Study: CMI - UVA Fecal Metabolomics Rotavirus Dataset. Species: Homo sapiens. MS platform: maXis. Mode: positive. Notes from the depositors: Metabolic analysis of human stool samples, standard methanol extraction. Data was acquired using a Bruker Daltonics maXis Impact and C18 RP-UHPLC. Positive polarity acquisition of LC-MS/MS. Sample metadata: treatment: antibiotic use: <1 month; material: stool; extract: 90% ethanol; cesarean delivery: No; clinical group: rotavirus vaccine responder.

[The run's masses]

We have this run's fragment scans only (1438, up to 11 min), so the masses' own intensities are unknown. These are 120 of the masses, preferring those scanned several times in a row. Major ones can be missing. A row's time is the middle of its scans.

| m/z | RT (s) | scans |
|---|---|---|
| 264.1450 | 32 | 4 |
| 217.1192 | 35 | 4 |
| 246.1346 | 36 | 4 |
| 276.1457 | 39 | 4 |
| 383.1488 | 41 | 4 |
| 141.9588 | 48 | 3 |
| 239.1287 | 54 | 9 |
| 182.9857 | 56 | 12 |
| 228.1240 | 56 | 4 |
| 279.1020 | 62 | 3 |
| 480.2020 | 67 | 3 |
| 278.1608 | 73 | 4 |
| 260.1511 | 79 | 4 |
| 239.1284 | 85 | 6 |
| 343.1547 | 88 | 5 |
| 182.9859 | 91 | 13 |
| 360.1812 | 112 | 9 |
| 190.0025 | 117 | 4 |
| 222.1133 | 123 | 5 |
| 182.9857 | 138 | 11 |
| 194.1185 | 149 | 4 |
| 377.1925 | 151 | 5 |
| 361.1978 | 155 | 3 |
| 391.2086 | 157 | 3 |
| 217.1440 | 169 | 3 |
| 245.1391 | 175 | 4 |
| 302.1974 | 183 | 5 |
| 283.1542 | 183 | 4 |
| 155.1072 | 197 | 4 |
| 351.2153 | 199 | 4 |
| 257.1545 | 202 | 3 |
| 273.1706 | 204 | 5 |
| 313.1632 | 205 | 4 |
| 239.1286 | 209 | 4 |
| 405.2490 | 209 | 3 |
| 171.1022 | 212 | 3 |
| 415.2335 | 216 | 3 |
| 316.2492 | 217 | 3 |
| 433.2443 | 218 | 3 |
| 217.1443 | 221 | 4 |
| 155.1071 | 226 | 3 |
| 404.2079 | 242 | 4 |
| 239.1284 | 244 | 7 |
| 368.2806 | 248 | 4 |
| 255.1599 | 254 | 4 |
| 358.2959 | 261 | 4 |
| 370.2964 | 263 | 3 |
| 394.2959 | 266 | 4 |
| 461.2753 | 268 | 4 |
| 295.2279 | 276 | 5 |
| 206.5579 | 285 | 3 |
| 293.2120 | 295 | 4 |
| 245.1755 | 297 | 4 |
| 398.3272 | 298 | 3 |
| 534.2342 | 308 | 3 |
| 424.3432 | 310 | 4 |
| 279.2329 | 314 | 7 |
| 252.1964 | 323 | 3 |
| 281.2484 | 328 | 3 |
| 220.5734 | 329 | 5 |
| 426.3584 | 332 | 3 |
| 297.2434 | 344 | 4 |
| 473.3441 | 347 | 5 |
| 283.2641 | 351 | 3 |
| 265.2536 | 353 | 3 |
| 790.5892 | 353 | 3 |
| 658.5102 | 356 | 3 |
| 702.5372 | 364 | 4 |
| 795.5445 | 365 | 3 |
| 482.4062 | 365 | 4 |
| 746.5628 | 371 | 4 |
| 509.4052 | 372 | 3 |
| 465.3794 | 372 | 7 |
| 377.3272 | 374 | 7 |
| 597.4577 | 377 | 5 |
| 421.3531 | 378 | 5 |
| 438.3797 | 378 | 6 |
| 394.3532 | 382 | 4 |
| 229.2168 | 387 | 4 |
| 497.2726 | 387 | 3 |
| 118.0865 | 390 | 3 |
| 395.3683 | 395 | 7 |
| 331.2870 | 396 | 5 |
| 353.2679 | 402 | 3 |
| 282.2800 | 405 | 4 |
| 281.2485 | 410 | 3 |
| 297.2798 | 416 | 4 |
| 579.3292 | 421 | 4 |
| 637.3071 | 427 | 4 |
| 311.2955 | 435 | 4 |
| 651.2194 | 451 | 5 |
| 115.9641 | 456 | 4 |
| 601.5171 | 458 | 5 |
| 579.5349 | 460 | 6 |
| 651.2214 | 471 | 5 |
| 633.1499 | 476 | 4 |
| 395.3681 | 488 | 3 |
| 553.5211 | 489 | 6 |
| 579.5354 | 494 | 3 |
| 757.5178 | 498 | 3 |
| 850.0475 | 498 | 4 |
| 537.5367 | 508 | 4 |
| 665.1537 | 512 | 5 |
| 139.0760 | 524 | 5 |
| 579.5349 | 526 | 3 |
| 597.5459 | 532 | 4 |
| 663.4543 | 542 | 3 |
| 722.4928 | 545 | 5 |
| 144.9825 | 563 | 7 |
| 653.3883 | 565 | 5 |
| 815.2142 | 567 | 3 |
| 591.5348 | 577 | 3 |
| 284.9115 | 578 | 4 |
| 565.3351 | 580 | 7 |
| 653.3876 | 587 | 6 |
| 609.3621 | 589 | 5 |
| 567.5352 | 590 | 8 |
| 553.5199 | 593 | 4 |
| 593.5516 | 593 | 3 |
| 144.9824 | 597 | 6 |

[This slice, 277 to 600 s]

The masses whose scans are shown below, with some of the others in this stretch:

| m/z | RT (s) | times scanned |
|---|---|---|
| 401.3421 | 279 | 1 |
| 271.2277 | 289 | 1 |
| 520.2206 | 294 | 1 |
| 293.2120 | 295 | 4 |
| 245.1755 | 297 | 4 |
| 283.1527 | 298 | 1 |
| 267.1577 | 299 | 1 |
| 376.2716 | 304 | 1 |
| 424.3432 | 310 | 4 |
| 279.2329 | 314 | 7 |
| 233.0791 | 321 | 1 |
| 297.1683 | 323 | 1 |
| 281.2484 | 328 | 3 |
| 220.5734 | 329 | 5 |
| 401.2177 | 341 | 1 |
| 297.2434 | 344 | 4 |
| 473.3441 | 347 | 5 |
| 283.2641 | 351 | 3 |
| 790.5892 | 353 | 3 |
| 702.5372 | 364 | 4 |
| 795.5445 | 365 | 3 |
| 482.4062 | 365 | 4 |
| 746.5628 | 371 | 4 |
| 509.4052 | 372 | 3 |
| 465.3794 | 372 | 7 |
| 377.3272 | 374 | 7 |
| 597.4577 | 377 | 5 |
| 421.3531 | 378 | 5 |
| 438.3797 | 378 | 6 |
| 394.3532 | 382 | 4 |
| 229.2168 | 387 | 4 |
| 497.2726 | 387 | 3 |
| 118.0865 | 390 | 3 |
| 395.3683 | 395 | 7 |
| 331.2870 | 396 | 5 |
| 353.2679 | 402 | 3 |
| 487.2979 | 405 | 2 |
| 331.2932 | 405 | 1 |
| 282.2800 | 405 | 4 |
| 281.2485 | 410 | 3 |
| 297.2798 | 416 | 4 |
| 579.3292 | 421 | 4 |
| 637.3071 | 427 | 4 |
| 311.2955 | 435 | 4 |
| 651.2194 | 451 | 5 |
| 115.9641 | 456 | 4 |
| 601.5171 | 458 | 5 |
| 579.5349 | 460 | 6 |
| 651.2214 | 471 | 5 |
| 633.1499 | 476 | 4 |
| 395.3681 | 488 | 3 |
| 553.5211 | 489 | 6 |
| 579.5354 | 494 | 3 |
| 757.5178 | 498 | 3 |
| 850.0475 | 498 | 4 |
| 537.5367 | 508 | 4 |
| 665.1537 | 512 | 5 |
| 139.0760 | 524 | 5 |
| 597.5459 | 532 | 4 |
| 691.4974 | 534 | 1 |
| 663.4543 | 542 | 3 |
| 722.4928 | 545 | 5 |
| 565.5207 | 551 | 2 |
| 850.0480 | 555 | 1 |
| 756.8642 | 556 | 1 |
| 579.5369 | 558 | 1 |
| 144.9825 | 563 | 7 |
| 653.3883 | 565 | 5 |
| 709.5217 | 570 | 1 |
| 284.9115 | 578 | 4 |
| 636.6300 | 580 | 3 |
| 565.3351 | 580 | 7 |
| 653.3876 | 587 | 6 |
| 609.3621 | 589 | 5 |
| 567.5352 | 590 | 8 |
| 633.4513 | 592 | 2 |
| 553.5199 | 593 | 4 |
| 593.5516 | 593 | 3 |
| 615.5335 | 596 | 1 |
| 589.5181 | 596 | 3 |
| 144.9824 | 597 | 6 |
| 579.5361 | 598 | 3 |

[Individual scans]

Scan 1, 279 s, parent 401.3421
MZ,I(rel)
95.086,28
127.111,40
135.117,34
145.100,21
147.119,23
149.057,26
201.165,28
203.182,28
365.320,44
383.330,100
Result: Ion formula C27H45O2+; adduct and structure open.

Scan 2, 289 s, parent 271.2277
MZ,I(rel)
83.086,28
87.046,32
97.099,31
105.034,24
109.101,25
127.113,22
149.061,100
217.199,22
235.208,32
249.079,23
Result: Ion formula probably C16H31O3+. Some main peaks are unassigned, so the spectrum may be mixed.

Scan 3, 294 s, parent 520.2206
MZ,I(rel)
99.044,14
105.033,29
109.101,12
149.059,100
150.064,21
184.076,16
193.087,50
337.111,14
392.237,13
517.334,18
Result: Likely formula C26H30O10 ([M+NH4]+, ion C26H34NO10+). A better scan would help confirm this. (p = 0.84).
Peaks:
- 99.044: C5H7O2+
- 105.033: C7H5O+
- 109.101: C8H13+
- 149.059: C9H9O2+
- 184.076: C12H10NO+
- 193.087: C11H13O3+
Possible structures for C26H30O10 [M+NH4]+ (probability):
- 0.19 O=C(CCC(=O)OCCOCCOC(=O)c1ccccc1)OCCOCCOC(=O)c1ccccc1 (in silico)
- 0.81 something else

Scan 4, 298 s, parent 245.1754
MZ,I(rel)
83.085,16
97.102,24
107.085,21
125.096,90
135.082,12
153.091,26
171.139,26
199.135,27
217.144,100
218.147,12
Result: [M+H]+ of C13H24O4; a weak lead is Diethyl azelate, CCOC(=O)CCCCCCCC(=O)OCC or something close to it. A better scan would help confirm this. (p = 0.69).
Peaks:
- 83.085: C6H11+
- 97.102: C7H13+
- 107.085: C8H11+
- 125.096: C8H13O+
- 171.139: C10H19O2+ (loss of C3H6O2)
- 217.144: C11H21O4+ (loss of C2H4)
Possible structures for C13H24O4 [M+H]+ (probability):
- 0.40 Diethyl azelate, CCOC(=O)CCCCCCCC(=O)OCC
- 0.60 something else

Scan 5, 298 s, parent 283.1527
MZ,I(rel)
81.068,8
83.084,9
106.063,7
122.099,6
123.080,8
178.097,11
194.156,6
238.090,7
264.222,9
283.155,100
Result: Fragments with one fitting formula: 123.080 C8H11O+. No confident formula. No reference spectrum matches.

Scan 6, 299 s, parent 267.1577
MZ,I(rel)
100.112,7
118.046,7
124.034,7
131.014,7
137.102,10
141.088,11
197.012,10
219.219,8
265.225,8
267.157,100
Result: Appears at about the same time as scan 4, and together they fit one molecule, C13H24O4, as [M+H]+ there and [M+Na]+ here. The ion is then C13H24NaO4+.

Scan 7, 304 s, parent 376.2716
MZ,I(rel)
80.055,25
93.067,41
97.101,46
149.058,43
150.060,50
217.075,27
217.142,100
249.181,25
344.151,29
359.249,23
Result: No confident formula. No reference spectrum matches.

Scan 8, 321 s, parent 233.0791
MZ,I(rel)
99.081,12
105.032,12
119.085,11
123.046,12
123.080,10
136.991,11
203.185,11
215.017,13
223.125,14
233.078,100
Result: Ion formula C11H14NaO4+; adduct and structure open. Another ion of the same compound would help confirm this.

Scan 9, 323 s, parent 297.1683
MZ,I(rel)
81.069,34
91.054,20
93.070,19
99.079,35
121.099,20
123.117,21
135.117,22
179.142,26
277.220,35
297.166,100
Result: Ion formula probably C14H26NaO5+. Another ion of the same compound would help confirm this.

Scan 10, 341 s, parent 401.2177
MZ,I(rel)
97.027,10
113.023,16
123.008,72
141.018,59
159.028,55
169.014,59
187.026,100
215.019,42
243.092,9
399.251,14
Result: Ion formula probably C20H33O8+. Another ion of the same compound would help confirm this. (p = 0.60).
Peaks:
- 113.023: C5H5O3+
- 141.018: C6H5O4+
- 169.014: C7H5O5+
- 215.019: C8H7O7+

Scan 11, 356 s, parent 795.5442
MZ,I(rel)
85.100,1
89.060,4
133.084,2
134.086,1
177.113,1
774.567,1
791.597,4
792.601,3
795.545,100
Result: Ion formula probably C39H80NaO14+. Another ion of the same compound would help confirm this.

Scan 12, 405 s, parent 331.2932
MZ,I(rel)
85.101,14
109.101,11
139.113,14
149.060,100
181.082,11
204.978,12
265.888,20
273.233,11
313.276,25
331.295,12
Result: Fragments with one fitting formula: 109.101 C8H13+, 85.101 C6H13+. No confident formula. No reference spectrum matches.

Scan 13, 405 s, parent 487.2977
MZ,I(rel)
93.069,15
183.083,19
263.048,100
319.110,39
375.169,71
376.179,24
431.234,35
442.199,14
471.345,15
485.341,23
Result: Ion formula C29H44O4P+; adduct and structure open. A better scan would help confirm this.

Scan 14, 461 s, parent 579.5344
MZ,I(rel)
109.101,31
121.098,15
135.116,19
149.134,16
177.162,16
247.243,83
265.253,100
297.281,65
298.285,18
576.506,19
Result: Fragments with one fitting formula: 109.101 C8H13+. No confident formula. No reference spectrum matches.

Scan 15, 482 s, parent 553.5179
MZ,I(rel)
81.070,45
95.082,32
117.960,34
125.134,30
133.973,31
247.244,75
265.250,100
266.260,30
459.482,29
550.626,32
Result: Ion formula probably C35H69O4+. A better scan would help confirm this. Some main peaks are unassigned, so the spectrum may be mixed.

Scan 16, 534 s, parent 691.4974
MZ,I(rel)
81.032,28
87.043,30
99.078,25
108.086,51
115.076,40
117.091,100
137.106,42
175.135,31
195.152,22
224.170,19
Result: Fragments with one fitting formula: 117.091 C6H13O2+, 115.076 C6H11O2+. No confident formula. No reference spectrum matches.

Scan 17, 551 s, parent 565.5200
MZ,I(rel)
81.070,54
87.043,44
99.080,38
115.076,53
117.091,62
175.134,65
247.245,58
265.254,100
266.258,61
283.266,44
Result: Ion formula probably C36H69O4+.

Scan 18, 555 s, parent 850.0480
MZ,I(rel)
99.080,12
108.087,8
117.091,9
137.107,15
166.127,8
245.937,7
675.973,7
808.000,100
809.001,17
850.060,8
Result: Neutral losses: C3H6 to 808.000. Fragments with one fitting formula: 137.107 C8H13N2+, 117.091 C6H13O2+, 99.080 C6H11O+. No confident formula. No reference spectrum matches.

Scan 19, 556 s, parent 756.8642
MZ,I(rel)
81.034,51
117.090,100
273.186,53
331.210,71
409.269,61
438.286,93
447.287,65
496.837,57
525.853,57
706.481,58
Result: Fragments with one fitting formula: 81.034 C5H5O+. No confident formula. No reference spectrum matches.

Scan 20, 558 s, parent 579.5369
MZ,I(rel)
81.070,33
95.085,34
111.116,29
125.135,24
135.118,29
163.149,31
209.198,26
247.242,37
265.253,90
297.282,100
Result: Ion formula probably C37H71O4+. Some main peaks are unassigned, so the spectrum may be mixed.

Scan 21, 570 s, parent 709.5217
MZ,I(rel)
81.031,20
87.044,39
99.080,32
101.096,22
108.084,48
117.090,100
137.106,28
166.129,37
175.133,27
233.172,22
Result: Fragments with one fitting formula: 101.096 C6H13O+, 99.080 C6H11O+, 87.044 C4H7O2+. No confident formula. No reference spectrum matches.

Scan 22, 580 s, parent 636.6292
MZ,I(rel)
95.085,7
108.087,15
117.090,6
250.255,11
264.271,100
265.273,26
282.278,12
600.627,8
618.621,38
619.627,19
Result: Ion formula probably C41H82NO3+. Some main peaks are unassigned, so the spectrum may be mixed.

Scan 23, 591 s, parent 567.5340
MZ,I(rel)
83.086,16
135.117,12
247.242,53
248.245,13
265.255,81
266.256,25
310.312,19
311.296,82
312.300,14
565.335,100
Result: Ion formula probably C36H71O4+. A better scan would help confirm this.

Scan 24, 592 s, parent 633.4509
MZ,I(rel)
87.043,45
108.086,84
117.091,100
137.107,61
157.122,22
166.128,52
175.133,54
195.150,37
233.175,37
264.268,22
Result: Fragments with one fitting formula: 117.091 C6H13O2+. No confident formula. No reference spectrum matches.

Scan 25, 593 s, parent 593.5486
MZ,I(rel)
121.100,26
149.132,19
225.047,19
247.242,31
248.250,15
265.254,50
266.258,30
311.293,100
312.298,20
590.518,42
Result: Fragments with one fitting formula: 149.132 C11H17+. No confident formula. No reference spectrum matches.

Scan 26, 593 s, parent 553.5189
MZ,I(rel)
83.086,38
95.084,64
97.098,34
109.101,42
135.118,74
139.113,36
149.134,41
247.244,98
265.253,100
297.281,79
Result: Ion formula probably C35H69O4+. A better scan would help confirm this.

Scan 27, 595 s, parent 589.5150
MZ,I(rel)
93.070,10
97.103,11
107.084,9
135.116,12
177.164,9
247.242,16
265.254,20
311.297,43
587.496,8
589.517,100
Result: Ion formula probably C36H70NaO4+. (p = 0.81).
Peaks:
- 93.070: C7H9+
- 135.116: C10H15+
- 177.164: C13H21+
- 247.242: C18H31+
- 265.254: C18H33O+
- 589.517: precursor

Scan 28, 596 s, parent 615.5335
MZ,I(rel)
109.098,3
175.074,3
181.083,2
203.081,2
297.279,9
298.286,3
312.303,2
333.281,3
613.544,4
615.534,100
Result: Ion formula C38H72NaO4+; adduct and structure open. Another ion of the same compound would help confirm this.

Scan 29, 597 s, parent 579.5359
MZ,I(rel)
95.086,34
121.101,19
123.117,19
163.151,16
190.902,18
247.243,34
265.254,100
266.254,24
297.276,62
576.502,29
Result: Ion formula probably C37H71O4+.

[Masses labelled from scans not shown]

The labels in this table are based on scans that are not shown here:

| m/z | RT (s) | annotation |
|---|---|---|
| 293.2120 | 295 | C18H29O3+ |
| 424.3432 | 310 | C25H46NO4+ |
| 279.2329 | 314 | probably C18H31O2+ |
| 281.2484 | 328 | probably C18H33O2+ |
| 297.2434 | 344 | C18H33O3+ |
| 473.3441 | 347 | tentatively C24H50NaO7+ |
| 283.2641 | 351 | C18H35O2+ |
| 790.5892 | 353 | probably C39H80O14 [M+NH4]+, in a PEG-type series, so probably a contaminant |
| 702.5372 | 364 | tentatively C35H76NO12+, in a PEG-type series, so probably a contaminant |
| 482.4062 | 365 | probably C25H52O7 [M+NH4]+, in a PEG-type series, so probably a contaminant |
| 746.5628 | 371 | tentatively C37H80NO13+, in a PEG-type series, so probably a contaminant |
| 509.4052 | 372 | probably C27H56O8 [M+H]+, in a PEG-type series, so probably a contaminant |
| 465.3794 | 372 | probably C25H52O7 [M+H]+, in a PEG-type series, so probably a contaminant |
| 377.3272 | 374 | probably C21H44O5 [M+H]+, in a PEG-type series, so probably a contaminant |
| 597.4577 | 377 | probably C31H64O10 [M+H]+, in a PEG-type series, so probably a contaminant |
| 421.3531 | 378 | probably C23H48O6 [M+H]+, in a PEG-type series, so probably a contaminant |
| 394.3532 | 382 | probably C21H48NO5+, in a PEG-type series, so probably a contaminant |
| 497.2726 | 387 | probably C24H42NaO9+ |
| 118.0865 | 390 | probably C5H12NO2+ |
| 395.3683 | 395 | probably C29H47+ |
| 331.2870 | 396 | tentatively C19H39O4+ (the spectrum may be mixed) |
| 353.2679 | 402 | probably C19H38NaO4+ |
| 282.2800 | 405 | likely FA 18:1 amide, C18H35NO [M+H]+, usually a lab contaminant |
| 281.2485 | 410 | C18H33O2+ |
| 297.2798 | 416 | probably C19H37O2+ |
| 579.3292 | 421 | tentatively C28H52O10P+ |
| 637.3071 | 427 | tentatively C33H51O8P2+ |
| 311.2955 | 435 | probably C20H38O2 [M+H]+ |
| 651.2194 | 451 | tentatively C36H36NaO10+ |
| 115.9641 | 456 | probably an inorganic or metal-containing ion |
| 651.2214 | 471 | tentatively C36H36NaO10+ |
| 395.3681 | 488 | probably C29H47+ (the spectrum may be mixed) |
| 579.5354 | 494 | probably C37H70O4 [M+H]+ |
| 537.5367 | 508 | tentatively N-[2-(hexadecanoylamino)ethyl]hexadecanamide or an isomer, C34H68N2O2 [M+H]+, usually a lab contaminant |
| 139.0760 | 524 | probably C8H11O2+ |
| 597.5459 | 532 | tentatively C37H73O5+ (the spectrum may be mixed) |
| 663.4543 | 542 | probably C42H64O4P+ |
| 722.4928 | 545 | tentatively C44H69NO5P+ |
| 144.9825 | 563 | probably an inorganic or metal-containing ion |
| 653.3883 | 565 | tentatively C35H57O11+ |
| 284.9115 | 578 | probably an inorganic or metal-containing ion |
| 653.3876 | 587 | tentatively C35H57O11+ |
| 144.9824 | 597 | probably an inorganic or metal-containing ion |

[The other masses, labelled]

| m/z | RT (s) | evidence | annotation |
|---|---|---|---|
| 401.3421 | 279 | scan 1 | probably C27H45O2+ |
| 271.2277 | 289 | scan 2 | tentatively C16H31O3+ (the spectrum may be mixed) |
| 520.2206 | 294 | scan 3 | probably C26H30O10 [M+NH4]+ |
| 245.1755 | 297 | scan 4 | tentatively Diethyl azelate or an isomer, C13H24O4 [M+H]+, usually a lab contaminant |
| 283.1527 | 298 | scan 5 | unlabelled |
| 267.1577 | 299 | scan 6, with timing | probably [M+Na]+ of the molecule that gives 245.1755 (tentatively Diethyl azelate or an isomer), usually a lab contaminant |
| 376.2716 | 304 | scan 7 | unlabelled |
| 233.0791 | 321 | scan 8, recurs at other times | probably C11H14NaO4+ (perhaps background, or a peak's tail) |
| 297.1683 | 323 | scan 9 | tentatively C14H26NaO5+ |
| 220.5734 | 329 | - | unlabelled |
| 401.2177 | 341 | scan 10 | tentatively C20H33O8+ |
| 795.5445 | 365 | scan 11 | tentatively C39H80NaO14+ |
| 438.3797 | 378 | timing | probably [M+NH4]+ of the molecule that gives 421.3531 (C23H48O6), in a PEG-type series, so probably a contaminant |
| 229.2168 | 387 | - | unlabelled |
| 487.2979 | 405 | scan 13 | probably C29H44O4P+ |
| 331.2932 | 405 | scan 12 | unlabelled |
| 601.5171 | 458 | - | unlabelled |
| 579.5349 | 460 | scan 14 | unlabelled |
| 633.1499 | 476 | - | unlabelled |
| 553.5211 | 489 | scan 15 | tentatively C35H69O4+ (the spectrum may be mixed) |
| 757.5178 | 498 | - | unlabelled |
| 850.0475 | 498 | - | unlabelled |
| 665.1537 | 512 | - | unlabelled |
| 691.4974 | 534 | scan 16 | unlabelled |
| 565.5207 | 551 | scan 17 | tentatively C36H69O4+ |
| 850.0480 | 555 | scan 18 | unlabelled |
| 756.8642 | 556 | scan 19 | unlabelled |
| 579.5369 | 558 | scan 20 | tentatively C37H71O4+ (the spectrum may be mixed) |
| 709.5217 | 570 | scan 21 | unlabelled |
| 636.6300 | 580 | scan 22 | tentatively C41H82NO3+ (the spectrum may be mixed) |
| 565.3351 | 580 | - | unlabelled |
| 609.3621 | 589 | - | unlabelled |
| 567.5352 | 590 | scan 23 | tentatively C36H71O4+ |
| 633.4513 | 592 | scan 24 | unlabelled |
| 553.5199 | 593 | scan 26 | tentatively C35H69O4+ |
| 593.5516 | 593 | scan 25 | unlabelled |
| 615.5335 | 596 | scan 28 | probably C38H72NaO4+ |
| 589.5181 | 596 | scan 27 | tentatively C36H70NaO4+ |
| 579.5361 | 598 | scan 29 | tentatively C37H71O4+ |

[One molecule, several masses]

- At 297 s, 2 masses probably come from one molecule, tentatively Diethyl azelate or an isomer (C13H24O4), usually a lab contaminant: 245.1755 [M+H]+ and 267.1577 [M+Na]+.
- At 378 s, 2 masses probably come from one molecule, C23H48O6, in a PEG-type series, so probably a contaminant: 421.3531 [M+H]+ and 438.3797 [M+NH4]+.